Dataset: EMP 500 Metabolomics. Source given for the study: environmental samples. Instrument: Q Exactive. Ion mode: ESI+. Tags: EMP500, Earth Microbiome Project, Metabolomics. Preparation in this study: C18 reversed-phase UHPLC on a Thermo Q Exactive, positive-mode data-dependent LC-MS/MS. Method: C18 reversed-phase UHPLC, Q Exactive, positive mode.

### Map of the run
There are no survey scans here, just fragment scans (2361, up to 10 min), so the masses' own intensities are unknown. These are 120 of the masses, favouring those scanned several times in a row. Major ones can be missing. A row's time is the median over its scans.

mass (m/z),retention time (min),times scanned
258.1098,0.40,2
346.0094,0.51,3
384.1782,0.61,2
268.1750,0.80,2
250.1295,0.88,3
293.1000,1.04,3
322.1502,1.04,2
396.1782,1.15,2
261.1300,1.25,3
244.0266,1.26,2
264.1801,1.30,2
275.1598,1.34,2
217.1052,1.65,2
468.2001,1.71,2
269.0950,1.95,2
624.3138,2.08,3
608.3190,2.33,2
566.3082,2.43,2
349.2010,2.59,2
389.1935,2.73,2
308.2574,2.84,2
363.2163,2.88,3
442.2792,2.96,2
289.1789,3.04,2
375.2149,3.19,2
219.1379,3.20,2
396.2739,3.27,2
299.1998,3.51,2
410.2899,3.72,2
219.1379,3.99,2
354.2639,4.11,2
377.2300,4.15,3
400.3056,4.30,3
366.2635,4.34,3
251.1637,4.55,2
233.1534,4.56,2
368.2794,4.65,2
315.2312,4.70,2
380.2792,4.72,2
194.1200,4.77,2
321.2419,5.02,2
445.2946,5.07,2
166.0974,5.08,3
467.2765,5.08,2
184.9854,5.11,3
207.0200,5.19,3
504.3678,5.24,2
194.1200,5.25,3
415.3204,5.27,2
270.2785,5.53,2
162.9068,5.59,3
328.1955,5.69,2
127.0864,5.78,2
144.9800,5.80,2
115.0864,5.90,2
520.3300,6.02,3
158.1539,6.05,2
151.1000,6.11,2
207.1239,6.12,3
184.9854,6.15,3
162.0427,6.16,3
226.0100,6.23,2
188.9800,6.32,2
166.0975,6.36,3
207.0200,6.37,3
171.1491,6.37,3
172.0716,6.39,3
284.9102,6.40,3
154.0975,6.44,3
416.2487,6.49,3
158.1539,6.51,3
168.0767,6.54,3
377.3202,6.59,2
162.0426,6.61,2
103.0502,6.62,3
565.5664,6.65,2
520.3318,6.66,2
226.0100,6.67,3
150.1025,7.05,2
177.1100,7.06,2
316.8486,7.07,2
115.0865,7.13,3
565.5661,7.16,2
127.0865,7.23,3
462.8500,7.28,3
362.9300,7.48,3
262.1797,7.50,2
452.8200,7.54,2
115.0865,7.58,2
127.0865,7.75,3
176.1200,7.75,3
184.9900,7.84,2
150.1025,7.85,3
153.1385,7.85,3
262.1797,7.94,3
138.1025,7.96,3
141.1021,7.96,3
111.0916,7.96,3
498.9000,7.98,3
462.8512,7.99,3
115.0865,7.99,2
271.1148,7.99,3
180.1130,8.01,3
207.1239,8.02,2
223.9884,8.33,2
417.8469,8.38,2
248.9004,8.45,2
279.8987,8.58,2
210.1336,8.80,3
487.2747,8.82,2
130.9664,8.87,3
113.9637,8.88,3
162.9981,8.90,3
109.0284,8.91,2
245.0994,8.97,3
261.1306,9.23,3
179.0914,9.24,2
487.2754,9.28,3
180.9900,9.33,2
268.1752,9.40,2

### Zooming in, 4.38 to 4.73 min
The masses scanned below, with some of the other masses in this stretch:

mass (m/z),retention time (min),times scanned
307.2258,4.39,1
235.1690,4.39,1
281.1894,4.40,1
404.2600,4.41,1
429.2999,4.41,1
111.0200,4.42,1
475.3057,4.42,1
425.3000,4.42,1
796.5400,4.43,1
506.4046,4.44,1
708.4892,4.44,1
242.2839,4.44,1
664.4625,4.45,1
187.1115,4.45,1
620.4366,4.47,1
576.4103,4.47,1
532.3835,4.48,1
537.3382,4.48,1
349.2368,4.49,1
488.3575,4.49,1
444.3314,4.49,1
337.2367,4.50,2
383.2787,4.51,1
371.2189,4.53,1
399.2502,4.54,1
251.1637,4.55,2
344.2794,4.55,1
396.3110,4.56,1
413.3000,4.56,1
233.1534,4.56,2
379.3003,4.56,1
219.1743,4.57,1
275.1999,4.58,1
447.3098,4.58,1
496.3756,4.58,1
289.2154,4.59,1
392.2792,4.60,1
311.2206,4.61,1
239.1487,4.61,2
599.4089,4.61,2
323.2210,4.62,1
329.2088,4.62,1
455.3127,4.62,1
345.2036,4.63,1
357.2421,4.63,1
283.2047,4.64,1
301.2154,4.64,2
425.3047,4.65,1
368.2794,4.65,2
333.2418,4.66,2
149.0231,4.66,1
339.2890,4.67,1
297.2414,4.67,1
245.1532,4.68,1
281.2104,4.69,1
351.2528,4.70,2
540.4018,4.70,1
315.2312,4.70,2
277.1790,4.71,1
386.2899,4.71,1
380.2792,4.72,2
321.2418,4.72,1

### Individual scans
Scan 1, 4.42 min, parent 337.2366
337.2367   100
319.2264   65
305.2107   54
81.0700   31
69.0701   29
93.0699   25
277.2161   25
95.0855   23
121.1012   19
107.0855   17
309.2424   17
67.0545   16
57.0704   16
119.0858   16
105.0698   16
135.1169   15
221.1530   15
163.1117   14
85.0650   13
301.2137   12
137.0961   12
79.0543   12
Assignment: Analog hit: FA 18:2;O3 | [M+H-2H2O]+ | delta +44.0262 | +C2H4O. Ion formula C20H33O4+. The formula is firmer than the structure.
Fragment ions:
m/z 337.2367 precursor
m/z 319.2264 C20H31O3+ (loss of H2O)
m/z 163.1117 C11H15O+
m/z 137.0961 C9H13O+
m/z 135.1169 C10H15+
m/z 121.1012 C9H13+
m/z 119.0858 C9H11+
m/z 107.0855 C8H11+
m/z 105.0698 C8H9+
m/z 95.0855 C7H11+
m/z 93.0699 C7H9+
m/z 81.0700 C6H9+
m/z 79.0543 C6H7+
m/z 69.0701 C5H9+
m/z 67.0545 C5H7+

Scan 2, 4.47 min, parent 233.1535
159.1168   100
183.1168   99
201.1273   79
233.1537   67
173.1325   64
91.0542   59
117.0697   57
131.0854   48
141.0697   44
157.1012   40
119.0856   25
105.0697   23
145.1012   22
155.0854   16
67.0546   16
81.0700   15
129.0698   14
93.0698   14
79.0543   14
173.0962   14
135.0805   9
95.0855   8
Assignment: The ion is C15H21O2+.
Fragment ions:
m/z 233.1537 precursor
m/z 201.1273 C14H17O+ (loss of CH4O)
m/z 183.1168 C14H15+
m/z 173.1325 C13H17+ (loss of C2H4O2)
m/z 173.0962 C12H13O+ (loss of C3H8O)
m/z 159.1168 C12H15+ (loss of C3H6O2)
m/z 157.1012 C12H13+ (loss of C3H8O2)
m/z 155.0854 C12H11+
m/z 145.1012 C11H13+ (loss of C4H8O2)
m/z 135.0805 C9H11O+ (loss of C6H10O)
m/z 131.0854 C10H11+
m/z 129.0698 C10H9+
m/z 119.0856 C9H11+
m/z 117.0697 C9H9+
m/z 105.0697 C8H9+
m/z 95.0855 C7H11+
m/z 93.0698 C7H9+
m/z 91.0542 C7H7+
m/z 81.0700 C6H9+
m/z 79.0543 C6H7+
m/z 67.0546 C5H7+

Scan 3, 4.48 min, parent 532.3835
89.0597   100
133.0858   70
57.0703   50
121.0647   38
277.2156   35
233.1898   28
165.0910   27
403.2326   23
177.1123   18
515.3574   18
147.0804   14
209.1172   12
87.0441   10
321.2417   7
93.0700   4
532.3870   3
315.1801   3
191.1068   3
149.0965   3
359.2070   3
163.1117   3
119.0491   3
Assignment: [M+NH4]+ of C28H50O8, probably CC(C)(C)CC(C)(C)c1ccc(OCCOCCOCCOCCOCCOCCOCCO)cc1.
Fragment ions:
m/z 532.3870 precursor
m/z 515.3574 C28H51O8+ (loss of NH3)
m/z 403.2326 C20H35O8+ (*c1ccc(OCCOCCOCCOCCOCCOCCOCCO)cc1)
m/z 277.2156 C18H29O2+ (*CCOCCOc1ccc(C(C)(C)CC(C)(C)C)cc1)
m/z 233.1898 C16H25O+ (*CCOc1ccc(C(C)(C)CC(C)(C)C)cc1)
m/z 209.1172 C12H17O3+
m/z 165.0910 C10H13O2+
m/z 147.0804 C10H11O+
m/z 121.0647 C8H9O+
m/z 93.0700 C7H9+
m/z 87.0441 C4H7O2+
m/z 57.0703 C4H9+ (*C(C)(C)C)
Chance of each structure for C28H50O8 [M+NH4]+:
CC(C)(C)CC(C)(C)c1ccc(OCCOCCOCCOCCOCCOCCOCCO)cc1: 0.77
something else: 0.23

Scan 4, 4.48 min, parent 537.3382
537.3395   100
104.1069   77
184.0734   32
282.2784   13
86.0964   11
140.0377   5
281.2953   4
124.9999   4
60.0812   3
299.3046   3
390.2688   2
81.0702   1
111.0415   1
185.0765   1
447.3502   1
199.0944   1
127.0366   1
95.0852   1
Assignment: Elutes with scan 3, and together they fit one molecule, C28H50O8, as [M+NH4]+ there and [M+Na]+ here. Without that clue: Small ions: 104.1069 C5H14NO+, 86.0964 C5H12N+.

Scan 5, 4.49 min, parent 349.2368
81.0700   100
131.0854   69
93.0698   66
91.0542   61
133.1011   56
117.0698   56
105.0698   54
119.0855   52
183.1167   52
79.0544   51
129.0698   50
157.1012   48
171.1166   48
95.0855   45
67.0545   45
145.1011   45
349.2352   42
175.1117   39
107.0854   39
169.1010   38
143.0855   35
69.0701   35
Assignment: Likely formula C21H32O4 ([M+H]+, ion C21H33O4+).
Fragment ions:
m/z 349.2352 precursor
m/z 183.1167 C14H15+
m/z 175.1117 C12H15O+
m/z 171.1166 C13H15+
m/z 169.1010 C13H13+
m/z 157.1012 C12H13+
m/z 145.1011 C11H13+
m/z 143.0855 C11H11+
m/z 133.1011 C10H13+
m/z 131.0854 C10H11+
m/z 129.0698 C10H9+
m/z 119.0855 C9H11+
m/z 117.0698 C9H9+
m/z 107.0854 C8H11+
m/z 105.0698 C8H9+
m/z 95.0855 C7H11+
m/z 93.0698 C7H9+
m/z 91.0542 C7H7+
m/z 81.0700 C6H9+
m/z 79.0544 C6H7+
m/z 69.0701 C5H9+
m/z 67.0545 C5H7+

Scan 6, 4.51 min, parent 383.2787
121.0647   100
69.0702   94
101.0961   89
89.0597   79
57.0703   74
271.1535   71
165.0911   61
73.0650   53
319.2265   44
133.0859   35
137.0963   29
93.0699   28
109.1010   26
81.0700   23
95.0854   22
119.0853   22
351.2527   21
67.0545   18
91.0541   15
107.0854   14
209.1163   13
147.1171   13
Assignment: Best ion formula, uncertain: C22H39O5+.
Fragment ions:
m/z 351.2527 C21H35O4+ (loss of CH4O)
m/z 319.2265 C20H31O3+
m/z 271.1535 C14H23O5+
m/z 209.1163 C12H17O3+
m/z 165.0911 C10H13O2+
m/z 147.1171 C11H15+
m/z 137.0963 C9H13O+
m/z 121.0647 C8H9O+
m/z 119.0853 C9H11+
m/z 109.1010 C8H13+
m/z 107.0854 C8H11+
m/z 101.0961 C6H13O+
m/z 95.0854 C7H11+
m/z 93.0699 C7H9+
m/z 91.0541 C7H7+
m/z 81.0700 C6H9+
m/z 73.0650 C4H9O+
m/z 69.0702 C5H9+
m/z 67.0545 C5H7+
m/z 57.0703 C4H9+

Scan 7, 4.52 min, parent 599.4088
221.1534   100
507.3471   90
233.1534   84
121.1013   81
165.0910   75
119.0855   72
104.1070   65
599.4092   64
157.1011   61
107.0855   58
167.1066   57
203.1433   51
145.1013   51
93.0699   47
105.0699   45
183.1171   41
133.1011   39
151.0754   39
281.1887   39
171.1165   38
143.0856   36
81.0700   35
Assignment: The ion is C40H55O4+.
Fragment ions:
m/z 599.4092 precursor
m/z 507.3471 C33H47O4+ (loss of C7H8)
m/z 281.1887 C20H25O+
m/z 233.1534 C15H21O2+
m/z 221.1534 C14H21O2+
m/z 203.1433 C14H19O+
m/z 183.1171 C14H15+
m/z 171.1165 C13H15+
m/z 167.1066 C10H15O2+
m/z 165.0910 C10H13O2+
m/z 157.1011 C12H13+
m/z 151.0754 C9H11O2+
m/z 145.1013 C11H13+
m/z 143.0856 C11H11+
m/z 133.1011 C10H13+
m/z 121.1013 C9H13+
m/z 119.0855 C9H11+
m/z 107.0855 C8H11+
m/z 105.0699 C8H9+
m/z 93.0699 C7H9+
m/z 81.0700 C6H9+

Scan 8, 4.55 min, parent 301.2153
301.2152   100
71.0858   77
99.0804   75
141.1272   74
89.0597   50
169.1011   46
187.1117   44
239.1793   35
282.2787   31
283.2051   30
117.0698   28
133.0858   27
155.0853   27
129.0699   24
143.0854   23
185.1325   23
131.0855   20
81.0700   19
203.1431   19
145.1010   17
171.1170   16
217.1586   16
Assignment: The ion is C20H29O2+.
Fragment ions:
m/z 301.2152 precursor
m/z 283.2051 C20H27O+ (loss of H2O)
m/z 239.1793 C18H23+ (loss of C2H6O2)
m/z 217.1586 C15H21O+ (loss of C5H8O)
m/z 203.1431 C14H19O+ (loss of C6H10O)
m/z 187.1117 C13H15O+
m/z 185.1325 C14H17+
m/z 171.1170 C13H15+
m/z 169.1011 C13H13+
m/z 155.0853 C12H11+
m/z 145.1010 C11H13+
m/z 143.0854 C11H11+
m/z 141.1272 C9H17O+
m/z 131.0855 C10H11+
m/z 129.0699 C10H9+
m/z 117.0698 C9H9+
m/z 99.0804 C6H11O+
m/z 81.0700 C6H9+
m/z 71.0858 C5H11+

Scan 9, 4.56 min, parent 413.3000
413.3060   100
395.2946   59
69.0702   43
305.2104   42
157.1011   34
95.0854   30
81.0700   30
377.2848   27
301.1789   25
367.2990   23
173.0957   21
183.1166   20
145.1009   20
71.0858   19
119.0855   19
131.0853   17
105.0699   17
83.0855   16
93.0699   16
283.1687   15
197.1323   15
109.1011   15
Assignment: Small ions: 157.1011 C12H13+, 145.1009 C11H13+, 131.0853 C10H11+, 119.0855 C9H11+, 109.1011 C8H13+, 105.0699 C8H9+, 95.0854 C7H11+, 93.0699 C7H9+, 83.0855 C6H11+, 81.0700 C6H9+, 71.0858 C5H11+, 69.0702 C5H9+.

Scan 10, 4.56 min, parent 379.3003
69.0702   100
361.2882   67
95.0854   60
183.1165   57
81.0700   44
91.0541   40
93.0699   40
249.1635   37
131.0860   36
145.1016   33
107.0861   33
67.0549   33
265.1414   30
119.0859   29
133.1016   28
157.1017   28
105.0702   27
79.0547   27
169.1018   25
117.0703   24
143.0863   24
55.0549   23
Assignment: Best ion formula, uncertain: C27H39O+. May be an in-source fragment.
Fragment ions:
m/z 361.2882 C27H37+ (loss of H2O)
m/z 249.1635 C19H21+
m/z 183.1165 C14H15+
m/z 169.1018 C13H13+
m/z 157.1017 C12H13+
m/z 145.1016 C11H13+
m/z 143.0863 C11H11+
m/z 133.1016 C10H13+
m/z 131.0860 C10H11+
m/z 119.0859 C9H11+
m/z 117.0703 C9H9+
m/z 107.0861 C8H11+
m/z 105.0702 C8H9+
m/z 95.0854 C7H11+
m/z 93.0699 C7H9+
m/z 91.0541 C7H7+
m/z 81.0700 C6H9+
m/z 79.0547 C6H7+
m/z 69.0702 C5H9+
m/z 67.0549 C5H7+
m/z 55.0549 C4H7+

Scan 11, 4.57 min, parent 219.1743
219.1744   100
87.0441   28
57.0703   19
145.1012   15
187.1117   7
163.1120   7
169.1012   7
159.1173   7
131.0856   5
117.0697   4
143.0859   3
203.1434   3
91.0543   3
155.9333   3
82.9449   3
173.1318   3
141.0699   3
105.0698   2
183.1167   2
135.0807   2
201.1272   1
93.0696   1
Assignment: The ion is C15H23O+.
Fragment ions:
m/z 219.1744 precursor
m/z 203.1434 C14H19O+ (loss of CH4)
m/z 173.1318 C13H17+ (loss of C2H6O)
m/z 163.1120 C11H15O+ (loss of C4H8)
m/z 159.1173 C12H15+ (loss of C3H8O)
m/z 145.1012 C11H13+ (loss of C4H10O)
m/z 135.0807 C9H11O+ (loss of C6H12)
m/z 131.0856 C10H11+ (loss of C5H12O)
m/z 117.0697 C9H9+
m/z 105.0698 C8H9+
m/z 93.0696 C7H9+
m/z 91.0543 C7H7+
m/z 57.0703 C4H9+

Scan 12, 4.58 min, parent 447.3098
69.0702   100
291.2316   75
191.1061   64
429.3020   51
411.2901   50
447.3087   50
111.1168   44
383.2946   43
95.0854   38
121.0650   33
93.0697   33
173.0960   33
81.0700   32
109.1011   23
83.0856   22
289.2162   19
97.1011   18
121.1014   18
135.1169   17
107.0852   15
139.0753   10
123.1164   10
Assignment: The ion is C27H43O5+.
Fragment ions:
m/z 447.3087 precursor
m/z 429.3020 C27H41O4+ (loss of H2O)
m/z 411.2901 C27H39O3+ (loss of 2 H2O)
m/z 383.2946 C26H39O2+ (loss of CH2O2 + H2O)
m/z 291.2316 C19H31O2+
m/z 289.2162 C19H29O2+
m/z 191.1061 C12H15O2+
m/z 173.0960 C12H13O+
m/z 139.0753 C8H11O2+
m/z 135.1169 C10H15+
m/z 123.1164 C9H15+
m/z 121.1014 C9H13+
m/z 121.0650 C8H9O+
m/z 111.1168 C8H15+
m/z 109.1011 C8H13+
m/z 107.0852 C8H11+
m/z 97.1011 C7H13+
m/z 95.0854 C7H11+
m/z 93.0697 C7H9+
m/z 83.0856 C6H11+
m/z 81.0700 C6H9+
m/z 69.0702 C5H9+

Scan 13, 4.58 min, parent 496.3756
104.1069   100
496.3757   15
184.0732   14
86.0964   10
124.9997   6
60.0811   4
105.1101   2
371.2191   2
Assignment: Probably LPC O-17:0, C25H54NO6P, as [M+H]+.
Fragment ions:
m/z 496.3757 precursor
m/z 184.0732 C5H15NO4P+
m/z 124.9997 C2H6O4P+
m/z 104.1069 C5H14NO+
m/z 86.0964 C5H12N+

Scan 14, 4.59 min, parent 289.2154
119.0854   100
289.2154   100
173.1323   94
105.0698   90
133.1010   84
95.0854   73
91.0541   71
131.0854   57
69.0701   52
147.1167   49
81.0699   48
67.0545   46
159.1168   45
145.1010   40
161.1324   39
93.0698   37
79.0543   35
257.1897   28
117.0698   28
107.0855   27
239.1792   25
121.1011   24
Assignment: The ion is C19H29O2+.
Fragment ions:
m/z 289.2154 precursor
m/z 257.1897 C18H25O+ (loss of CH4O)
m/z 239.1792 C18H23+
m/z 173.1323 C13H17+
m/z 161.1324 C12H17+
m/z 159.1168 C12H15+
m/z 147.1167 C11H15+
m/z 145.1010 C11H13+
m/z 133.1010 C10H13+
m/z 131.0854 C10H11+
m/z 121.1011 C9H13+
m/z 119.0854 C9H11+
m/z 117.0698 C9H9+
m/z 107.0855 C8H11+
m/z 105.0698 C8H9+
m/z 95.0854 C7H11+
m/z 93.0698 C7H9+
m/z 91.0541 C7H7+
m/z 81.0699 C6H9+
m/z 79.0543 C6H7+
m/z 69.0701 C5H9+
m/z 67.0545 C5H7+

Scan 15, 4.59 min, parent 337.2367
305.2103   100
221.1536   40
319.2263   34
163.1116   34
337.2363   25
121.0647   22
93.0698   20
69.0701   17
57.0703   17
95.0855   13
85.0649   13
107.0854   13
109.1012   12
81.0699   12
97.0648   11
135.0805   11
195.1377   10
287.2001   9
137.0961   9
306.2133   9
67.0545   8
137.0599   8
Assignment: The ion is C20H33O4+.
Fragment ions:
m/z 337.2363 precursor
m/z 319.2263 C20H31O3+ (loss of H2O)
m/z 305.2103 C19H29O3+ (loss of CH4O)
m/z 287.2001 C19H27O2+
m/z 221.1536 C14H21O2+
m/z 195.1377 C12H19O2+
m/z 163.1116 C11H15O+
m/z 137.0961 C9H13O+
m/z 137.0599 C8H9O2+
m/z 135.0805 C9H11O+
m/z 121.0647 C8H9O+
m/z 109.1012 C8H13+
m/z 107.0854 C8H11+
m/z 97.0648 C6H9O+
m/z 95.0855 C7H11+
m/z 93.0698 C7H9+
m/z 85.0649 C5H9O+
m/z 81.0699 C6H9+
m/z 69.0701 C5H9+
m/z 67.0545 C5H7+
m/z 57.0703 C4H9+

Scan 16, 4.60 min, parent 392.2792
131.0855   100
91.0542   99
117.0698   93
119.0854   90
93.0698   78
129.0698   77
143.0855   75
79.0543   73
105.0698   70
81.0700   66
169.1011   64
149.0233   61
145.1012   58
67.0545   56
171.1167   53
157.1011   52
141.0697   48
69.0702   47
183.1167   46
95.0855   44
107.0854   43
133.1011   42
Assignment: Likely formula C23H34O4 ([M+NH4]+, ion C23H38NO4+).
Fragment ions:
m/z 183.1167 C14H15+
m/z 171.1167 C13H15+
m/z 169.1011 C13H13+
m/z 157.1011 C12H13+
m/z 149.0233 C8H5O3+
m/z 145.1012 C11H13+
m/z 143.0855 C11H11+
m/z 141.0697 C11H9+
m/z 133.1011 C10H13+
m/z 131.0855 C10H11+
m/z 129.0698 C10H9+
m/z 119.0854 C9H11+
m/z 117.0698 C9H9+
m/z 107.0854 C8H11+
m/z 105.0698 C8H9+
m/z 95.0855 C7H11+
m/z 93.0698 C7H9+
m/z 91.0542 C7H7+
m/z 81.0700 C6H9+
m/z 79.0543 C6H7+
m/z 69.0702 C5H9+
m/z 67.0545 C5H7+

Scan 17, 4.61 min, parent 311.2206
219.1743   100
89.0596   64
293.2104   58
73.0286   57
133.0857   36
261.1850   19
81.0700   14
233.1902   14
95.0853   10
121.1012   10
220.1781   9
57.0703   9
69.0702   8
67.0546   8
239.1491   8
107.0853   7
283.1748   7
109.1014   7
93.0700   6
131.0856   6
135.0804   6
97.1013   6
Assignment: Level 4: C18H31O4+.
Fragment ions:
m/z 293.2104 C18H29O3+ (loss of H2O)
m/z 261.1850 C17H25O2+
m/z 233.1902 C16H25O+ (loss of C2H6O3)
m/z 219.1743 C15H23O+ (loss of C3H8O3)
m/z 135.0804 C9H11O+
m/z 131.0856 C10H11+
m/z 121.1012 C9H13+
m/z 109.1014 C8H13+
m/z 107.0853 C8H11+
m/z 97.1013 C7H13+
m/z 95.0853 C7H11+
m/z 93.0700 C7H9+
m/z 81.0700 C6H9+
m/z 73.0286 C3H5O2+
m/z 69.0702 C5H9+
m/z 67.0546 C5H7+
m/z 57.0703 C4H9+

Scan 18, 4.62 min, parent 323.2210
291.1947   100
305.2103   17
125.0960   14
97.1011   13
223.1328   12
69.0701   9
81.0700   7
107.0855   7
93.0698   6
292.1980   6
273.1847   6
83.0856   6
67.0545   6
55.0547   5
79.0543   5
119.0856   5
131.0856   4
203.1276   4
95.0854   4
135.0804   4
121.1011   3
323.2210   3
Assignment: The ion is C19H31O4+.
Fragment ions:
m/z 323.2210 precursor
m/z 305.2103 C19H29O3+ (loss of H2O)
m/z 291.1947 C18H27O3+ (loss of CH4O)
m/z 273.1847 C18H25O2+
m/z 223.1328 C13H19O3+
m/z 203.1276 C10H19O4+
m/z 131.0856 C10H11+
m/z 125.0960 C8H13O+
m/z 119.0856 C9H11+
m/z 107.0855 C8H11+
m/z 97.1011 C7H13+
m/z 95.0854 C7H11+
m/z 93.0698 C7H9+
m/z 83.0856 C6H11+
m/z 81.0700 C6H9+
m/z 79.0543 C6H7+
m/z 69.0701 C5H9+
m/z 67.0545 C5H7+
m/z 55.0547 C4H7+

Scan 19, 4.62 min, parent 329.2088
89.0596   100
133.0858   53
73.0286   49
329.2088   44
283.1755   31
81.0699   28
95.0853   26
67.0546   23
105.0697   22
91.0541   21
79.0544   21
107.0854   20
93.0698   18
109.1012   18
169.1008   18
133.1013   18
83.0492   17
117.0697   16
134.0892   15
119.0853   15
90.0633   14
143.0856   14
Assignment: Likely formula C19H30O3 ([M+Na]+, ion C19H30NaO3+).
Fragment ions:
m/z 329.2088 precursor
m/z 169.1008 C13H13+
m/z 143.0856 C11H11+
m/z 133.1013 C10H13+
m/z 119.0853 C9H11+
m/z 117.0697 C9H9+
m/z 109.1012 C8H13+
m/z 107.0854 C8H11+
m/z 105.0697 C8H9+
m/z 95.0853 C7H11+
m/z 93.0698 C7H9+
m/z 91.0541 C7H7+
m/z 83.0492 C5H7O+
m/z 81.0699 C6H9+
m/z 79.0544 C6H7+
m/z 73.0286 C3H5O2+
m/z 67.0546 C5H7+

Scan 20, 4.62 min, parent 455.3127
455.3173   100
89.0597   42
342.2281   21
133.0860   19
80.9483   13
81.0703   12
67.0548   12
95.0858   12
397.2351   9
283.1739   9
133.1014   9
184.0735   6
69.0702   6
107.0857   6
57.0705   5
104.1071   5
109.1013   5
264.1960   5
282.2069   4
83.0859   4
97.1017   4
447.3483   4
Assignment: Best ion formula, uncertain: C29H43O4+. A better scan would help confirm this.
Fragment ions:
m/z 455.3173 precursor
m/z 397.2351 C25H33O4+ (loss of C4H10)
m/z 133.1014 C10H13+
m/z 109.1013 C8H13+
m/z 107.0857 C8H11+
m/z 97.1017 C7H13+
m/z 95.0858 C7H11+
m/z 83.0859 C6H11+
m/z 81.0703 C6H9+
m/z 69.0702 C5H9+
m/z 67.0548 C5H7+
m/z 57.0705 C4H9+

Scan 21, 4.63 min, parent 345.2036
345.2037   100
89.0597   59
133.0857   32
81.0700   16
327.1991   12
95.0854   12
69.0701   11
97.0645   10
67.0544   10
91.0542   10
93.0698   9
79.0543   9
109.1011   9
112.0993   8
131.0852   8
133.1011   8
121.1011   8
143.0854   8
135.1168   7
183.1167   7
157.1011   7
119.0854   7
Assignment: The ion is C19H30NaO4+. Another ion of the same compound would help confirm this.
Fragment ions:
m/z 345.2037 precursor
m/z 183.1167 C14H15+
m/z 157.1011 C12H13+
m/z 143.0854 C11H11+
m/z 135.1168 C10H15+
m/z 133.1011 C10H13+
m/z 131.0852 C10H11+
m/z 121.1011 C9H13+
m/z 119.0854 C9H11+
m/z 109.1011 C8H13+
m/z 97.0645 C6H9O+
m/z 95.0854 C7H11+
m/z 93.0698 C7H9+
m/z 91.0542 C7H7+
m/z 81.0700 C6H9+
m/z 79.0543 C6H7+
m/z 69.0701 C5H9+
m/z 67.0544 C5H7+

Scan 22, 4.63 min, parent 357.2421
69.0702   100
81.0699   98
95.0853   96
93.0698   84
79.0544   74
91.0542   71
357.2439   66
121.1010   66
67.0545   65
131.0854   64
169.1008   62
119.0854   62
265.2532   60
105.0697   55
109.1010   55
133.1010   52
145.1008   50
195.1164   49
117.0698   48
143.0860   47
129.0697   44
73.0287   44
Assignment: The ion is C23H33O3+.
Fragment ions:
m/z 357.2439 precursor
m/z 195.1164 C15H15+
m/z 169.1008 C13H13+
m/z 145.1008 C11H13+
m/z 143.0860 C11H11+
m/z 133.1010 C10H13+
m/z 131.0854 C10H11+
m/z 129.0697 C10H9+
m/z 121.1010 C9H13+
m/z 119.0854 C9H11+
m/z 117.0698 C9H9+
m/z 109.1010 C8H13+
m/z 105.0697 C8H9+
m/z 95.0853 C7H11+
m/z 93.0698 C7H9+
m/z 91.0542 C7H7+
m/z 81.0699 C6H9+
m/z 79.0544 C6H7+
m/z 73.0287 C3H5O2+
m/z 69.0702 C5H9+
m/z 67.0545 C5H7+

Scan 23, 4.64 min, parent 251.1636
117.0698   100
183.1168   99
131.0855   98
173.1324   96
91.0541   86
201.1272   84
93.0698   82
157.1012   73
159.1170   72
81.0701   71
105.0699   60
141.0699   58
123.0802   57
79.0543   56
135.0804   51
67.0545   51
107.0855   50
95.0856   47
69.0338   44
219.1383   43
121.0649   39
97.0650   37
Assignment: The ion is C15H23O3+.
Fragment ions:
m/z 219.1383 C14H19O2+ (loss of CH4O)
m/z 201.1272 C14H17O+
m/z 183.1168 C14H15+
m/z 173.1324 C13H17+ (loss of C2H6O3)
m/z 159.1170 C12H15+ (loss of C3H8O3)
m/z 157.1012 C12H13+
m/z 135.0804 C9H11O+
m/z 131.0855 C10H11+
m/z 123.0802 C8H11O+
m/z 121.0649 C8H9O+
m/z 117.0698 C9H9+
m/z 107.0855 C8H11+
m/z 105.0699 C8H9+
m/z 97.0650 C6H9O+
m/z 95.0856 C7H11+
m/z 93.0698 C7H9+
m/z 91.0541 C7H7+
m/z 81.0701 C6H9+
m/z 79.0543 C6H7+
m/z 69.0338 C4H5O+
m/z 67.0545 C5H7+

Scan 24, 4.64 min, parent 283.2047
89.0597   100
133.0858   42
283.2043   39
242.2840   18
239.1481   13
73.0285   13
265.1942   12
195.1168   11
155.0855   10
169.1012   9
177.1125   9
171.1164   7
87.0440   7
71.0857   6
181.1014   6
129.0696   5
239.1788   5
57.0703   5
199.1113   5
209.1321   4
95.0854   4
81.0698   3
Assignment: The ion is C20H27O+. A better scan would help confirm this. Much of the strong signal is not assigned to this ion.

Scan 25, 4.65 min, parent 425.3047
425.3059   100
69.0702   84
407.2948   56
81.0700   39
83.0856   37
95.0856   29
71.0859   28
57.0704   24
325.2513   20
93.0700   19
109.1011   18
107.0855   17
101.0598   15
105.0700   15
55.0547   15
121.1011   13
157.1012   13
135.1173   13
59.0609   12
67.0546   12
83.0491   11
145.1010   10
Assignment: The ion is C28H41O3+.
Fragment ions:
m/z 425.3059 precursor
m/z 407.2948 C28H39O2+ (loss of H2O)
m/z 325.2513 C23H33O+
m/z 157.1012 C12H13+
m/z 145.1010 C11H13+
m/z 135.1173 C10H15+
m/z 121.1011 C9H13+
m/z 109.1011 C8H13+
m/z 107.0855 C8H11+
m/z 105.0700 C8H9+
m/z 101.0598 C5H9O2+
m/z 95.0856 C7H11+
m/z 93.0700 C7H9+
m/z 83.0856 C6H11+
m/z 83.0491 C5H7O+
m/z 81.0700 C6H9+
m/z 71.0859 C5H11+
m/z 69.0702 C5H9+
m/z 67.0546 C5H7+
m/z 57.0704 C4H9+
m/z 55.0547 C4H7+

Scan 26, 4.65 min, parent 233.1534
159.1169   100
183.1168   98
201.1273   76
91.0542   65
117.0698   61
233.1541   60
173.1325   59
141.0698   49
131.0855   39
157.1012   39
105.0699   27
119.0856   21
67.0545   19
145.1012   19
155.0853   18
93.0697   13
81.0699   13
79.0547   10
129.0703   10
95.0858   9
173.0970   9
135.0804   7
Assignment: The ion is C15H21O2+.
Fragment ions:
m/z 233.1541 precursor
m/z 201.1273 C14H17O+ (loss of CH4O)
m/z 183.1168 C14H15+
m/z 173.1325 C13H17+ (loss of C2H4O2)
m/z 173.0970 C12H13O+ (loss of C3H8O)
m/z 159.1169 C12H15+ (loss of C3H6O2)
m/z 157.1012 C12H13+ (loss of C3H8O2)
m/z 155.0853 C12H11+
m/z 145.1012 C11H13+ (loss of C4H8O2)
m/z 135.0804 C9H11O+ (loss of C6H10O)
m/z 131.0855 C10H11+
m/z 129.0703 C10H9+
m/z 119.0856 C9H11+
m/z 117.0698 C9H9+
m/z 105.0699 C8H9+
m/z 95.0858 C7H11+
m/z 93.0697 C7H9+
m/z 91.0542 C7H7+
m/z 81.0699 C6H9+
m/z 79.0547 C6H7+
m/z 67.0545 C5H7+

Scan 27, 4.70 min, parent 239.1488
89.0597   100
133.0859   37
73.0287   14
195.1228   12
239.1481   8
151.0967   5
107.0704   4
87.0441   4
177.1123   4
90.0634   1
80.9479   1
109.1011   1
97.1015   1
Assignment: The ion is C10H23O6+. Class: Organooxygen compounds.
Fragment ions:
m/z 239.1481 precursor
m/z 195.1228 C8H19O5+ (loss of C2H4O)
m/z 151.0967 C6H15O4+ (loss of C4H8O2)
m/z 133.0859 C6H13O3+
m/z 89.0597 C4H9O2+
m/z 73.0287 C3H5O2+

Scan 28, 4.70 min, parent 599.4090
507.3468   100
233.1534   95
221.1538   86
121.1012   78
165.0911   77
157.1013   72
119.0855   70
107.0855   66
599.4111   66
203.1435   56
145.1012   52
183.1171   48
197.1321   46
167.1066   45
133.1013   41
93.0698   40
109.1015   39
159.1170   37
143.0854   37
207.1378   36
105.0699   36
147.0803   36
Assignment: Best ion formula, uncertain: C40H55O4+.
Fragment ions:
m/z 599.4111 precursor
m/z 507.3468 C33H47O4+ (loss of C7H8)
m/z 233.1534 C15H21O2+
m/z 221.1538 C14H21O2+
m/z 207.1378 C13H19O2+
m/z 203.1435 C14H19O+
m/z 197.1321 C15H17+
m/z 183.1171 C14H15+
m/z 167.1066 C10H15O2+
m/z 165.0911 C10H13O2+
m/z 159.1170 C12H15+
m/z 157.1013 C12H13+
m/z 147.0803 C10H11O+
m/z 145.1012 C11H13+
m/z 143.0854 C11H11+
m/z 133.1013 C10H13+
m/z 121.1012 C9H13+
m/z 119.0855 C9H11+
m/z 109.1015 C8H13+
m/z 107.0855 C8H11+
m/z 105.0699 C8H9+
m/z 93.0698 C7H9+

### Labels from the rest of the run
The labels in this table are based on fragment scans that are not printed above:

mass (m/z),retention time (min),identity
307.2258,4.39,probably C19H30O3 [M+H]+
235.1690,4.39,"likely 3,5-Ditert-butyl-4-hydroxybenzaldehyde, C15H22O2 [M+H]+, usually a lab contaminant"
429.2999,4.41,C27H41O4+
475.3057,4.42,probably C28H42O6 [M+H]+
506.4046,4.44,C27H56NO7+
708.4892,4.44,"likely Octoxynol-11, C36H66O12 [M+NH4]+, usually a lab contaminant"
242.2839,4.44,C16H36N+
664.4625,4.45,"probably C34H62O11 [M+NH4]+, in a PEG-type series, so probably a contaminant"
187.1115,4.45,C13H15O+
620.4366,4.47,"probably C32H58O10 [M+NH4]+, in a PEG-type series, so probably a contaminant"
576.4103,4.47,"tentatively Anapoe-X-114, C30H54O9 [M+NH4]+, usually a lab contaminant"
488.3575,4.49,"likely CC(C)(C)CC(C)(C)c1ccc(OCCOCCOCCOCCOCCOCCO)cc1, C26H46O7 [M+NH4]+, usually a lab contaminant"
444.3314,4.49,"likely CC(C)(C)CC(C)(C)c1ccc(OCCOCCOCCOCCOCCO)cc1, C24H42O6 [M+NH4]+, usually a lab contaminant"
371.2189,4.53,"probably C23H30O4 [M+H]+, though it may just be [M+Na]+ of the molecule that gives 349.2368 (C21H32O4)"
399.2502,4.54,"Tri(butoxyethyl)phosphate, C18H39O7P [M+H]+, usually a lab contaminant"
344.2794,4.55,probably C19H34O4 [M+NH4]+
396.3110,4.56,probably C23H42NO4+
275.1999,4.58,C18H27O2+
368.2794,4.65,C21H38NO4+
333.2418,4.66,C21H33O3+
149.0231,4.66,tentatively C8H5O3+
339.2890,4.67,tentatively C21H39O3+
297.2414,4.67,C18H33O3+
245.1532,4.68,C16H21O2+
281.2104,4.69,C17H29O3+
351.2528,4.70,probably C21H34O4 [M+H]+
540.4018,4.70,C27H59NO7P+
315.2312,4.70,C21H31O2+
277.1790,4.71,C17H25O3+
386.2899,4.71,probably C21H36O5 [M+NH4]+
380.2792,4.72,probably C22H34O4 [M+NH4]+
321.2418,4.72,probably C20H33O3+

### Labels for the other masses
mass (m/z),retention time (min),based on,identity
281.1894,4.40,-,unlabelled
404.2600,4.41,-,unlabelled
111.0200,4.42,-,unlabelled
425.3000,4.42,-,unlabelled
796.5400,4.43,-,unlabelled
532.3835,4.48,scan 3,"likely CC(C)(C)CC(C)(C)c1ccc(OCCOCCOCCOCCOCCOCCOCCO)cc1, C28H50O8 [M+NH4]+, usually a lab contaminant"
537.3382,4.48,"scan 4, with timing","probably [M+Na]+ of the molecule that gives 532.3835 (C28H50O8), usually a lab contaminant"
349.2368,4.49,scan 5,probably C21H32O4 [M+H]+
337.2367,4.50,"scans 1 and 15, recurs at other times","C20H33O4+ (perhaps background, or a peak's tail)"
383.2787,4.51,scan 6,tentatively C22H39O5+
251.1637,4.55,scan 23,C15H23O3+
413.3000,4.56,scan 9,unlabelled
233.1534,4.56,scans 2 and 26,C15H21O2+
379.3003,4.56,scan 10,tentatively C27H39O+
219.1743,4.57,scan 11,C15H23O+
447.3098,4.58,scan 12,C27H43O5+
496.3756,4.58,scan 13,"likely LPC O-17:0, C25H54NO6P [M+H]+"
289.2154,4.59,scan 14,C19H29O2+
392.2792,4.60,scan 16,probably C23H34O4 [M+NH4]+
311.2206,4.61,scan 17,C18H31O4+
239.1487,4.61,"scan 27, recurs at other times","C10H23O6+ (perhaps background, or a peak's tail)"
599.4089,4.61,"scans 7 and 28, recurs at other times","C40H55O4+ (perhaps background, or a peak's tail)"
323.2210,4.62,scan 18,C19H31O4+
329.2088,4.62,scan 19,probably C19H30O3 [M+Na]+
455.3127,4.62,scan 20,tentatively C29H43O4+
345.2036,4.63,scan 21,probably C19H30NaO4+
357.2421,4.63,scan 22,C23H33O3+
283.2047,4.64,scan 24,probably C20H27O+ (the spectrum may be mixed)
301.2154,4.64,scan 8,C20H29O2+
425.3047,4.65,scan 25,C28H41O3+

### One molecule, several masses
- At 4.48 min, 2 masses probably come from one molecule, likely CC(C)(C)CC(C)(C)c1ccc(OCCOCCOCCOCCOCCOCCOCCO)cc1 (C28H50O8), usually a lab contaminant: 532.3835 [M+NH4]+ and 537.3382 [M+Na]+.